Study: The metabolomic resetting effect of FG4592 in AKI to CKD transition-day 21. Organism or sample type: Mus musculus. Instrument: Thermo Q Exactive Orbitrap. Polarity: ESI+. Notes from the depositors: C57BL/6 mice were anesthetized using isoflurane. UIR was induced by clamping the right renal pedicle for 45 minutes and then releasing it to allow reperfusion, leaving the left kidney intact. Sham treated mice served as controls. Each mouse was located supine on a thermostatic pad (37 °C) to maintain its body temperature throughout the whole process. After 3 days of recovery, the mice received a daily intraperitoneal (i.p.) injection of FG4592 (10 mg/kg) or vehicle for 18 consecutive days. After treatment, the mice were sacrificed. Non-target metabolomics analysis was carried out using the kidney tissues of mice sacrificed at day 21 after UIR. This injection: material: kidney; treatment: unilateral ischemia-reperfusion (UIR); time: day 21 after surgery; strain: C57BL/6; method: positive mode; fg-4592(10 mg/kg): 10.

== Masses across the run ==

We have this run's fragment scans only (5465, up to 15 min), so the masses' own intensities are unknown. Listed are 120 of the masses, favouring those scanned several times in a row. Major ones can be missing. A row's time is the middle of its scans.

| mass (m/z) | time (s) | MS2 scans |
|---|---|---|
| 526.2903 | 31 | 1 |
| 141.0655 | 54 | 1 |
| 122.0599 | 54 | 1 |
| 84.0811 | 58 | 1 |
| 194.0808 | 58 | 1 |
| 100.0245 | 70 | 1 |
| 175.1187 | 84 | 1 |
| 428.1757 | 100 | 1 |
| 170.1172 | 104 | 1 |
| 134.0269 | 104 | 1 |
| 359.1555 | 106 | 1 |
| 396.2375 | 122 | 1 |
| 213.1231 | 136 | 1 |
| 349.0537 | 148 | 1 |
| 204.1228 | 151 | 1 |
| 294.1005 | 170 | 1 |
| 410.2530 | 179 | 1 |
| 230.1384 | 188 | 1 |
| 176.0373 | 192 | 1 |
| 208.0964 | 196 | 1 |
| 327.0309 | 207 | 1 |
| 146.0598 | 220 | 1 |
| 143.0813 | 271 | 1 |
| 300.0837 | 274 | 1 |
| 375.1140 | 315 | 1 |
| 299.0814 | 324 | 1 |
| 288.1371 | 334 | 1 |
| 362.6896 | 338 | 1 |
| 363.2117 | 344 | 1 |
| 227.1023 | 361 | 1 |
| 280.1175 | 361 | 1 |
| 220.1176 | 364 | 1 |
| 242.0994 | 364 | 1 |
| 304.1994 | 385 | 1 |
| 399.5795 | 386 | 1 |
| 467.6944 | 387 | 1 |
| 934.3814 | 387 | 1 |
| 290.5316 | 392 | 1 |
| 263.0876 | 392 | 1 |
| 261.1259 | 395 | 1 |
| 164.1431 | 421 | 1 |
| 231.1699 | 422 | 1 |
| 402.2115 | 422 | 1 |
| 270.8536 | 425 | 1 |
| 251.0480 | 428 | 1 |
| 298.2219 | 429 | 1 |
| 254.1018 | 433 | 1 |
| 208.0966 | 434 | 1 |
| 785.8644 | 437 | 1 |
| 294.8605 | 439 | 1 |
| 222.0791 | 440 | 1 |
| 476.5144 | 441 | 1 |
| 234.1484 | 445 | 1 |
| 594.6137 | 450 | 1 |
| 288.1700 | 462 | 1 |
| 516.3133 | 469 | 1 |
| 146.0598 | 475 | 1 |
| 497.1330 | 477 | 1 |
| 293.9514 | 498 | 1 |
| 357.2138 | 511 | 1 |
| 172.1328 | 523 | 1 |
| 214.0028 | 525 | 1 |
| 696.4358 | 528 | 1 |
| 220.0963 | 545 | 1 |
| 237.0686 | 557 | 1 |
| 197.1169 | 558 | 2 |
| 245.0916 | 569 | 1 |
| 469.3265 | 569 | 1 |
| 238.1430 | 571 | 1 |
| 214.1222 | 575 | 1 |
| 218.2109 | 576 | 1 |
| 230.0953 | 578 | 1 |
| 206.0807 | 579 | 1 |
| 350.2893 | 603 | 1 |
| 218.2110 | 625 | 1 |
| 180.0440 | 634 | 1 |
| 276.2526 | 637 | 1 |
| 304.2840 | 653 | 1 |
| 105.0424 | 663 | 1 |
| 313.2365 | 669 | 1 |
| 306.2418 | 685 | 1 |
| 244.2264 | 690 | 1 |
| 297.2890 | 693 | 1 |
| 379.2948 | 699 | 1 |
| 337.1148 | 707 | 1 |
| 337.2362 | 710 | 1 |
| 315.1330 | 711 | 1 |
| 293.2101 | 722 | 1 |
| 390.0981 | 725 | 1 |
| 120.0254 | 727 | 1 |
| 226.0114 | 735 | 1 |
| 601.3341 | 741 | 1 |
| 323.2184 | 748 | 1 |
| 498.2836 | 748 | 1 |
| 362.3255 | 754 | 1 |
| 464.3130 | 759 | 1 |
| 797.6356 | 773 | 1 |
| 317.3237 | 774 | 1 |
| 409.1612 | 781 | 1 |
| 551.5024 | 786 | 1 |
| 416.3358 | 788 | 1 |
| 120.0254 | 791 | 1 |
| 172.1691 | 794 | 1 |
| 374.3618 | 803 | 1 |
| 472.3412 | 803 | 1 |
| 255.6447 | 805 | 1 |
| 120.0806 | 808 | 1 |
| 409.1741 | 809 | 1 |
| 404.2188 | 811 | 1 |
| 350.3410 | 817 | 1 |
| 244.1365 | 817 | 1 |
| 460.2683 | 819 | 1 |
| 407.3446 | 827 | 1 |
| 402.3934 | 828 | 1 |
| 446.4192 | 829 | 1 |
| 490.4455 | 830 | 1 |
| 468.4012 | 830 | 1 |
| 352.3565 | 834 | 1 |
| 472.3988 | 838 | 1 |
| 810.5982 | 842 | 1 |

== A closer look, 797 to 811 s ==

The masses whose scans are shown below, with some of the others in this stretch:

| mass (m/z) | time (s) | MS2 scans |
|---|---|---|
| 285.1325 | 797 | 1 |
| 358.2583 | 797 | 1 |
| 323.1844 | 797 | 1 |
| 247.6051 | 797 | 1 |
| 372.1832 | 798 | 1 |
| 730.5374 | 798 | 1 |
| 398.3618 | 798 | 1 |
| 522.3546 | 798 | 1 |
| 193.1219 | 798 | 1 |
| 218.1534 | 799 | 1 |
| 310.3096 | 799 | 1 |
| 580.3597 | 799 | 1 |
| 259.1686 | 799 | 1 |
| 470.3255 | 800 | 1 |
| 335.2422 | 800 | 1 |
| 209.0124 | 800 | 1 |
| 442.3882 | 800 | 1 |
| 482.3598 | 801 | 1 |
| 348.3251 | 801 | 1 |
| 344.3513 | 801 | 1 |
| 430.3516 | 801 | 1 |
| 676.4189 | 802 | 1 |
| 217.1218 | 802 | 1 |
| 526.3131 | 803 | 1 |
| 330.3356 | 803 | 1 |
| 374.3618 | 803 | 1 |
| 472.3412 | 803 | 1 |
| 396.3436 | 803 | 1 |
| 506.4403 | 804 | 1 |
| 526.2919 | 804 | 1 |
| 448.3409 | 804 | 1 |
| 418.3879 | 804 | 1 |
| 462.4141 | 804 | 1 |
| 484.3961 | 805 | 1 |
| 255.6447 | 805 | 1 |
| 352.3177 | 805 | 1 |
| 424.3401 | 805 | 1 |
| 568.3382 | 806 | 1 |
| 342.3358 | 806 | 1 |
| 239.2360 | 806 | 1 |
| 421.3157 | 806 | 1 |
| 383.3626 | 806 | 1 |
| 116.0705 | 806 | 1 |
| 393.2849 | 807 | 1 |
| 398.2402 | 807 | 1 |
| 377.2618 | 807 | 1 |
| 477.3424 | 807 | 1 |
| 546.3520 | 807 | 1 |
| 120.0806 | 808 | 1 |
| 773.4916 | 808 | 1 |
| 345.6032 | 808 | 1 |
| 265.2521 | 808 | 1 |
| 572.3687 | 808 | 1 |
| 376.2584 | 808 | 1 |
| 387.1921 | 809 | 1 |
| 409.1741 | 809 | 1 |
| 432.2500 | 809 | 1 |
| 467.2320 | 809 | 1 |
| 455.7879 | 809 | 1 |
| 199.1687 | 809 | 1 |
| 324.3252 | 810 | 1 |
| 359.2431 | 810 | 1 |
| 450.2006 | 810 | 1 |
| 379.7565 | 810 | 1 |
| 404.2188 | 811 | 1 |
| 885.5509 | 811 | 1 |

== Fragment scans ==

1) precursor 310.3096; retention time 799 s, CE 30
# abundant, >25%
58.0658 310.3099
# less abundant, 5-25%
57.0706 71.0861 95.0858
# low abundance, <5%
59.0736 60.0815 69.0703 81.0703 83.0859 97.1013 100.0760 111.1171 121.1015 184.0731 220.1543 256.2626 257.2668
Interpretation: The ion is C20H40NO+.

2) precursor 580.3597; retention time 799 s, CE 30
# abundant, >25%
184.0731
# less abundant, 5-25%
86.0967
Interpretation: Likely formula C28H54NO9P ([M+H]+, ion C28H55NO9P+). Class: Glycerophospholipids.

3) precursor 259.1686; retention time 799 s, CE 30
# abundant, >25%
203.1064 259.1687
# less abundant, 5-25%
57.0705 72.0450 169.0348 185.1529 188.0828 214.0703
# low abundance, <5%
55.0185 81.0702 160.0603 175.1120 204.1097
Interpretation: The ion is C17H23O2+.

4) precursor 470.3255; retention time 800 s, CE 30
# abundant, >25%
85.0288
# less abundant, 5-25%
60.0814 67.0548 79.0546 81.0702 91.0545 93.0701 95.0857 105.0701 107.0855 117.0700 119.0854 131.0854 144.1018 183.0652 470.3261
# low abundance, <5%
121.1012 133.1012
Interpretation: The ion is C29H44NO4+. Class: Fatty Acyls.

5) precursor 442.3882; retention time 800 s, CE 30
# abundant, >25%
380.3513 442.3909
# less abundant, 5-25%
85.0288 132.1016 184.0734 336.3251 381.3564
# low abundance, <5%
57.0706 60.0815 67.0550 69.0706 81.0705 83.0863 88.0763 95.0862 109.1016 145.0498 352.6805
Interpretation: Tentative composition C26H52NO4+. This spectrum alone may not be enough to confirm it.

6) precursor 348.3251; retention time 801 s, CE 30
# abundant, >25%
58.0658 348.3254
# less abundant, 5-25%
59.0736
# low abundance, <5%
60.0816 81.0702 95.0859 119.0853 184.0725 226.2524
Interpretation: The ion is C23H42NO+.

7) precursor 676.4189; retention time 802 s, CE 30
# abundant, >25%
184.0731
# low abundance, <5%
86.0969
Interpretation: Assigned product ions: 184.0731 C5H15NO4P+, 86.0969 C5H12N+. Likely the lipid PC 26:3;O2 (C34H62NO10P, [M+H]+).

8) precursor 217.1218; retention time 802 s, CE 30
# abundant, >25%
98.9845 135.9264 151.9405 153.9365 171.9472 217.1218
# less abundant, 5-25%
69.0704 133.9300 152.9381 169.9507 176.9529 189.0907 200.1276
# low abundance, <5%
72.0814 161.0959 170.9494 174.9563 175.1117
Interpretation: Losses from the precursor: C2H4 to 189.0907. Tentative composition C14H17O2+. This spectrum alone may not be enough to confirm it. Much of the strong signal is not assigned to this ion.

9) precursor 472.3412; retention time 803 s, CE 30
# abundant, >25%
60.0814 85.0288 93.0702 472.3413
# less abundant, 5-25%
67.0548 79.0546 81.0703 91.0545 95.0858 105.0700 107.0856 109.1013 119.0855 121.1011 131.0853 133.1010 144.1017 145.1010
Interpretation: Peaks explained: 85.0288 C4H5O2+, 60.0814 C3H10N+. The ion is C29H46NO4+. Class: Fatty Acyls.

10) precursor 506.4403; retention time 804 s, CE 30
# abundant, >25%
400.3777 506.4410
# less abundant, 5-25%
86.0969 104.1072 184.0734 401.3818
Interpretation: The ion is best explained as C28H60NO6+.

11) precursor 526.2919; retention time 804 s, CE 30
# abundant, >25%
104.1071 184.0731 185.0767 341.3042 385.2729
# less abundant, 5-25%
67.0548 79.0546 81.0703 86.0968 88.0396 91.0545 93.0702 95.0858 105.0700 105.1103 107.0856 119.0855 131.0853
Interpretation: Assigned ions: 341.3042 C21H41O3+, 184.0731 C5H15NO4P+, 104.1071 C5H14NO+, 93.0702 C7H9+. The ion is C27H45NO7P+. Class: Glycerophospholipids.

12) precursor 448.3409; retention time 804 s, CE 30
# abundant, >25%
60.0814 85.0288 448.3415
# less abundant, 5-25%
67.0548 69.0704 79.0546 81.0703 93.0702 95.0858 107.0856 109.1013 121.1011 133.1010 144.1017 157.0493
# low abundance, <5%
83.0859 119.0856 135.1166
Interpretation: Lipid CAR 20:4 (C27H45NO4, [M+H]+), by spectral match. Compound class: acylcarnitine.

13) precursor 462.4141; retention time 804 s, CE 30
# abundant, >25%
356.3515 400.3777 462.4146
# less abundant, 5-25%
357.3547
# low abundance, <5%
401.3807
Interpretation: Tentative composition C26H56NO5+.

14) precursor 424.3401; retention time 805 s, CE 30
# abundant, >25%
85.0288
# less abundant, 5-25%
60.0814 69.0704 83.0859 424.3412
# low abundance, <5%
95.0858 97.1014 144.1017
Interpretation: The ion is C25H46NO4+. Class: Fatty Acyls.

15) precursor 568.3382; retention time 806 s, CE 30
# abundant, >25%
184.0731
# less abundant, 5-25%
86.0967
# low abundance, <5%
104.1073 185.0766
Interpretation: Fragment formulas: 184.0731 C5H15NO4P+, 104.1073 C5H14NO+, 86.0967 C5H12N+. Likely the lipid LPC 22:6 (C30H50NO7P, [M+H]+).

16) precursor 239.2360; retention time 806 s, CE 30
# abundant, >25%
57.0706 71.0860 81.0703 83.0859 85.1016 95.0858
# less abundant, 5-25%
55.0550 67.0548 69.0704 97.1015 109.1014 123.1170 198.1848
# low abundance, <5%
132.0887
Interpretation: Assigned product ions: 95.0858 C7H11+, 71.0860 C5H11+, 57.0706 C4H9+. The ion is C16H31O+. Class: Fatty Acyls.

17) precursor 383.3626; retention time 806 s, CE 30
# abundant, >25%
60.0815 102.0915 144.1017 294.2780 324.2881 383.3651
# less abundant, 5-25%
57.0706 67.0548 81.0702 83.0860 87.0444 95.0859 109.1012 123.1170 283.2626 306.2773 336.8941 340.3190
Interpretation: Tentative composition C23H47N2O2+.

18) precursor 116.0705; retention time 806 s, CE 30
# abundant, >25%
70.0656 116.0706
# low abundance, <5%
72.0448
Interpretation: Losses from the precursor: CH2O2 to 70.0656. [M+H]+ of C5H9NO2; a weak lead is Proline, O=C(O)C1CCCN1 or something close to it. Class: Carboxylic acids and derivatives.
Chance of each structure for C5H9NO2 [M+H]+: Proline, O=C(O)C1CCCN1 (46%); other (54%)

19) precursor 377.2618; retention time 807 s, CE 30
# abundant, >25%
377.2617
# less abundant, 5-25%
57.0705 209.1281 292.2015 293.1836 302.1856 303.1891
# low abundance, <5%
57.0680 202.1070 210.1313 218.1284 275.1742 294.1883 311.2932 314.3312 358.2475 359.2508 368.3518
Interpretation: Likely CC(C)(C)C(=O)Nc1cc(NC(=O)C(C)(C)C)cc(NC(=O)C(C)(C)C)c1 (C21H33N3O3, [M+H]+). The selected precursor is its M+1 isotope peak.

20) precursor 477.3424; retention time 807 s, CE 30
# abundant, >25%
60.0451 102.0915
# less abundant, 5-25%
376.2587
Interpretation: Formula candidates: C26H45N4O4+ 0.76. Top candidate: [M+H]+ of C26H44N4O4. If C26H45N4O4+: fragments: 376.2587 C21H34N3O3+, 102.0915 C5H12NO+, 60.0451 C2H6NO+.

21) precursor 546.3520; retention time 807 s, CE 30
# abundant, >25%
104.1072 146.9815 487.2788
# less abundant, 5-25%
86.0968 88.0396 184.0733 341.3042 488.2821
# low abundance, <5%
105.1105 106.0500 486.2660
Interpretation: Likely formula C26H54NO7P ([M+Na]+, ion C26H54NNaO7P+). Class: Glycerophospholipids.

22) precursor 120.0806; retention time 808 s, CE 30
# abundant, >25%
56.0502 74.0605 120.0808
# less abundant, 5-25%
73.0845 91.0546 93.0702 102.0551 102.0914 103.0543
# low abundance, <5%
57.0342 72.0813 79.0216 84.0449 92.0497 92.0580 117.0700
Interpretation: Losses from the precursor: NH3 to 103.0543. Fragment formulas: 103.0543 C8H7+, 93.0702 C7H9+, 91.0546 C7H7+, 56.0502 C3H6N+. The ion is C8H10N+. The spectrum may be mixed.

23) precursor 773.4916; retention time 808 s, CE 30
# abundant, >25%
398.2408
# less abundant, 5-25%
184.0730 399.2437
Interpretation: [2M+Na]+ of C21H33N3O3; best candidate, uncertain: CC(C)(C)C(=O)Nc1cc(NC(=O)C(C)(C)C)cc(NC(=O)C(C)(C)C)c1. Class: Benzene and substituted derivatives. This ion alone may not settle the call.

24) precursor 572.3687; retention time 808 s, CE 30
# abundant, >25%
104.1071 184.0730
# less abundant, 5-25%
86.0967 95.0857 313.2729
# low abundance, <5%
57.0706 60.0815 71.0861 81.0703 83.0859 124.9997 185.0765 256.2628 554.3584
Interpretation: Level 3: LPC 22:4 | C30H54NO7P | [M+H]+.

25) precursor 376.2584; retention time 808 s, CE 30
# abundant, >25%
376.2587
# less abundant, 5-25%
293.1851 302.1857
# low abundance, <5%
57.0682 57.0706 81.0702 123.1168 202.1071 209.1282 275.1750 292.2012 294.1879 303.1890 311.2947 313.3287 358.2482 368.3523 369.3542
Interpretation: Appears at about the same time as scan 23, and together they fit one molecule, C21H33N3O3, as [2M+Na]+ there and [M+H]+ here. Losses from the precursor: H2O to 358.2482. Fragments: 358.2482 C21H32N3O2+, 302.1857 C17H24N3O2+, 209.1282 C11H17N2O2+, 57.0706 C4H9+. Likely CC(C)(C)C(=O)Nc1cc(NC(=O)C(C)(C)C)cc(NC(=O)C(C)(C)C)c1 (C21H33N3O3, [M+H]+).

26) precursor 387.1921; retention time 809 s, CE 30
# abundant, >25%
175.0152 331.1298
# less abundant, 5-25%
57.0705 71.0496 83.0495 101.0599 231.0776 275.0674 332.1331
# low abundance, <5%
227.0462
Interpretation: Losses from the precursor: C4H8 to 331.1298. Tentative composition C21H27N2O5+.

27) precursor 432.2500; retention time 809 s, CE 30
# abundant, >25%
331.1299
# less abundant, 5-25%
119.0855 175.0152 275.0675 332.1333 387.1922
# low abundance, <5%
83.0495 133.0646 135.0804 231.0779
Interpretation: By mass alone: 119.0855 C9H11+. Formula candidates: C21H39NO6P+ 0.70. Top candidate: [M+H]+ of C21H38NO6P.

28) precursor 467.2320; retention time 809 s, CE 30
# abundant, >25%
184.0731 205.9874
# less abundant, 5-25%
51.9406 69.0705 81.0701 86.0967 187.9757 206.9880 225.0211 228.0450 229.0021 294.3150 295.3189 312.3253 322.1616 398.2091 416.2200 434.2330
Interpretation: By mass alone: 86.0967 C5H12N+, 81.0701 C6H9+, 69.0705 C5H9+.

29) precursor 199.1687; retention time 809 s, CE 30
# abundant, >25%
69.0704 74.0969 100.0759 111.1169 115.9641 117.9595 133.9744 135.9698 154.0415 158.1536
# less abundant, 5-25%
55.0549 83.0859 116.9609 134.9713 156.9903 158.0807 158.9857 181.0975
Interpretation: Assigned product ions: 111.1169 C8H15+, 83.0859 C6H11+, 69.0704 C5H9+. Likely formula C12H22O2 ([M+H]+, ion C12H23O2+). Much of the strong signal is not assigned to this ion. The spectrum may be mixed.

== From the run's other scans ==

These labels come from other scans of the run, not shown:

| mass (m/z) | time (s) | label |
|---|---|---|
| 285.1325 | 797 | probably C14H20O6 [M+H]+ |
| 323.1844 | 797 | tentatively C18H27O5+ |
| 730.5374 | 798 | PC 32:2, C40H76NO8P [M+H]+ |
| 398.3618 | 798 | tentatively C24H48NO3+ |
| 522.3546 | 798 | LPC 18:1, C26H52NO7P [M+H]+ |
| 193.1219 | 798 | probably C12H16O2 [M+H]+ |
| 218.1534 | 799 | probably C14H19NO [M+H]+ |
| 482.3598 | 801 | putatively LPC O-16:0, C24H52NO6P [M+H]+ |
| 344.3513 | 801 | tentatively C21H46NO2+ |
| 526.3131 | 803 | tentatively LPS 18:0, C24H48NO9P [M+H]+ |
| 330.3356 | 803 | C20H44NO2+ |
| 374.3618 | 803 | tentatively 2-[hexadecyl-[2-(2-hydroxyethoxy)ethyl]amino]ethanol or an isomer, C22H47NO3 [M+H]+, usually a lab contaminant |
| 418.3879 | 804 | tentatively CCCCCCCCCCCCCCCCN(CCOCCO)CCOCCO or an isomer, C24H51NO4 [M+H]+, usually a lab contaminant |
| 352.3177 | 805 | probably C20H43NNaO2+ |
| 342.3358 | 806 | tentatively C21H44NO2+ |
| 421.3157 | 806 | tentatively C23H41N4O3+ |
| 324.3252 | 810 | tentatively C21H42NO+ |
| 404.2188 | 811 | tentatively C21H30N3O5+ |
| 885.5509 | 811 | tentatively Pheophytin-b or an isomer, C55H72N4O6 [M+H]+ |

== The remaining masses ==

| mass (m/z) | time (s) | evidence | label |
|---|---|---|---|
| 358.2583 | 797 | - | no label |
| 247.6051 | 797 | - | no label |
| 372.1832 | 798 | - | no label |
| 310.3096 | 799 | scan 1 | C20H40NO+ |
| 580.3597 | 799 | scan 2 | probably C28H54NO9P [M+H]+ |
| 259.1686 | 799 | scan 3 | C17H23O2+ |
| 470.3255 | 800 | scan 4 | C29H44NO4+ |
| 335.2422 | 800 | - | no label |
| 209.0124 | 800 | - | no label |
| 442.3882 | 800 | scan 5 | tentatively C26H52NO4+ |
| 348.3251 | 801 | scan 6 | C23H42NO+ |
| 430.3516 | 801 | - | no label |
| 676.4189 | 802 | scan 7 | likely PC 26:3;O2, C34H62NO10P [M+H]+ |
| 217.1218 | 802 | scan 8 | tentatively C14H17O2+ (the spectrum may be mixed) |
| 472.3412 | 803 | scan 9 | C29H46NO4+ |
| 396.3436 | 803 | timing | probably [M+Na]+ of the molecule that gives 374.3618 (C22H47NO3), usually a lab contaminant |
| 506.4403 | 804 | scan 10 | C28H60NO6+ |
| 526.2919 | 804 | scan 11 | C27H45NO7P+ |
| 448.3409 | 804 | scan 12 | putatively CAR 20:4, C27H45NO4 [M+H]+ |
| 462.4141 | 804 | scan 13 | tentatively C26H56NO5+ |
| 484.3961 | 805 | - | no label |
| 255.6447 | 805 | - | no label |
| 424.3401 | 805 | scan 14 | C25H46NO4+ |
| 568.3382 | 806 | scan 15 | likely LPC 22:6, C30H50NO7P [M+H]+ |
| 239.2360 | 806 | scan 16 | C16H31O+ |
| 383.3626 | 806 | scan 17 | tentatively C23H47N2O2+ |
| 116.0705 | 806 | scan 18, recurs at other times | tentatively Proline or an isomer, C5H9NO2 [M+H]+ (perhaps background, or a peak's tail) |
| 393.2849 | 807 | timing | probably [M+NH4]+ of the molecule that gives 376.2584 (C21H33N3O3), usually a lab contaminant |
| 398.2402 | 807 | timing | probably [M+Na]+ of the molecule that gives 376.2584 (C21H33N3O3), usually a lab contaminant |
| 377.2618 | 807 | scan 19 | perhaps an isotope peak of C21H34N3O3+ |
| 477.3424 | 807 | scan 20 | no label |
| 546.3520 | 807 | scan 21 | probably C26H54NO7P [M+Na]+ |
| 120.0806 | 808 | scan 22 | probably C8H10N+ (the spectrum may be mixed) |
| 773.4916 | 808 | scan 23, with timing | probably [2M+Na]+ of the molecule that gives 376.2584 (C21H33N3O3), usually a lab contaminant |
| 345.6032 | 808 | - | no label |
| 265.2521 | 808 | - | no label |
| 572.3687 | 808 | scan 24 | LPC 22:4, C30H54NO7P [M+H]+ |
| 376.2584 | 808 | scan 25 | likely CC(C)(C)C(=O)Nc1cc(NC(=O)C(C)(C)C)cc(NC(=O)C(C)(C)C)c1, C21H33N3O3 [M+H]+, usually a lab contaminant |
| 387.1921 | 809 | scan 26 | tentatively C21H27N2O5+ |
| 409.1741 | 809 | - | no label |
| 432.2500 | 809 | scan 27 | no label |
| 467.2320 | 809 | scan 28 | no label |
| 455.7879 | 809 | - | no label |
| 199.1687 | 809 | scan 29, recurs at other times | probably C12H22O2 [M+H]+ (the spectrum may be mixed) (perhaps background, or a peak's tail) |
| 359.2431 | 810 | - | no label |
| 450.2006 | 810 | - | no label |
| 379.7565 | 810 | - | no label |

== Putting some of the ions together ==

- At 803 s, 2 masses probably come from one molecule, tentatively 2-[hexadecyl-[2-(2-hydroxyethoxy)ethyl]amino]ethanol or an isomer (C22H47NO3), usually a lab contaminant: 374.3618 [M+H]+ and 396.3436 [M+Na]+.
- At 808 s, 4 masses probably come from one molecule, likely CC(C)(C)C(=O)Nc1cc(NC(=O)C(C)(C)C)cc(NC(=O)C(C)(C)C)c1 (C21H33N3O3), usually a lab contaminant: 376.2584 [M+H]+, 398.2402 [M+Na]+, 393.2849 [M+NH4]+ and 773.4916 [2M+Na]+.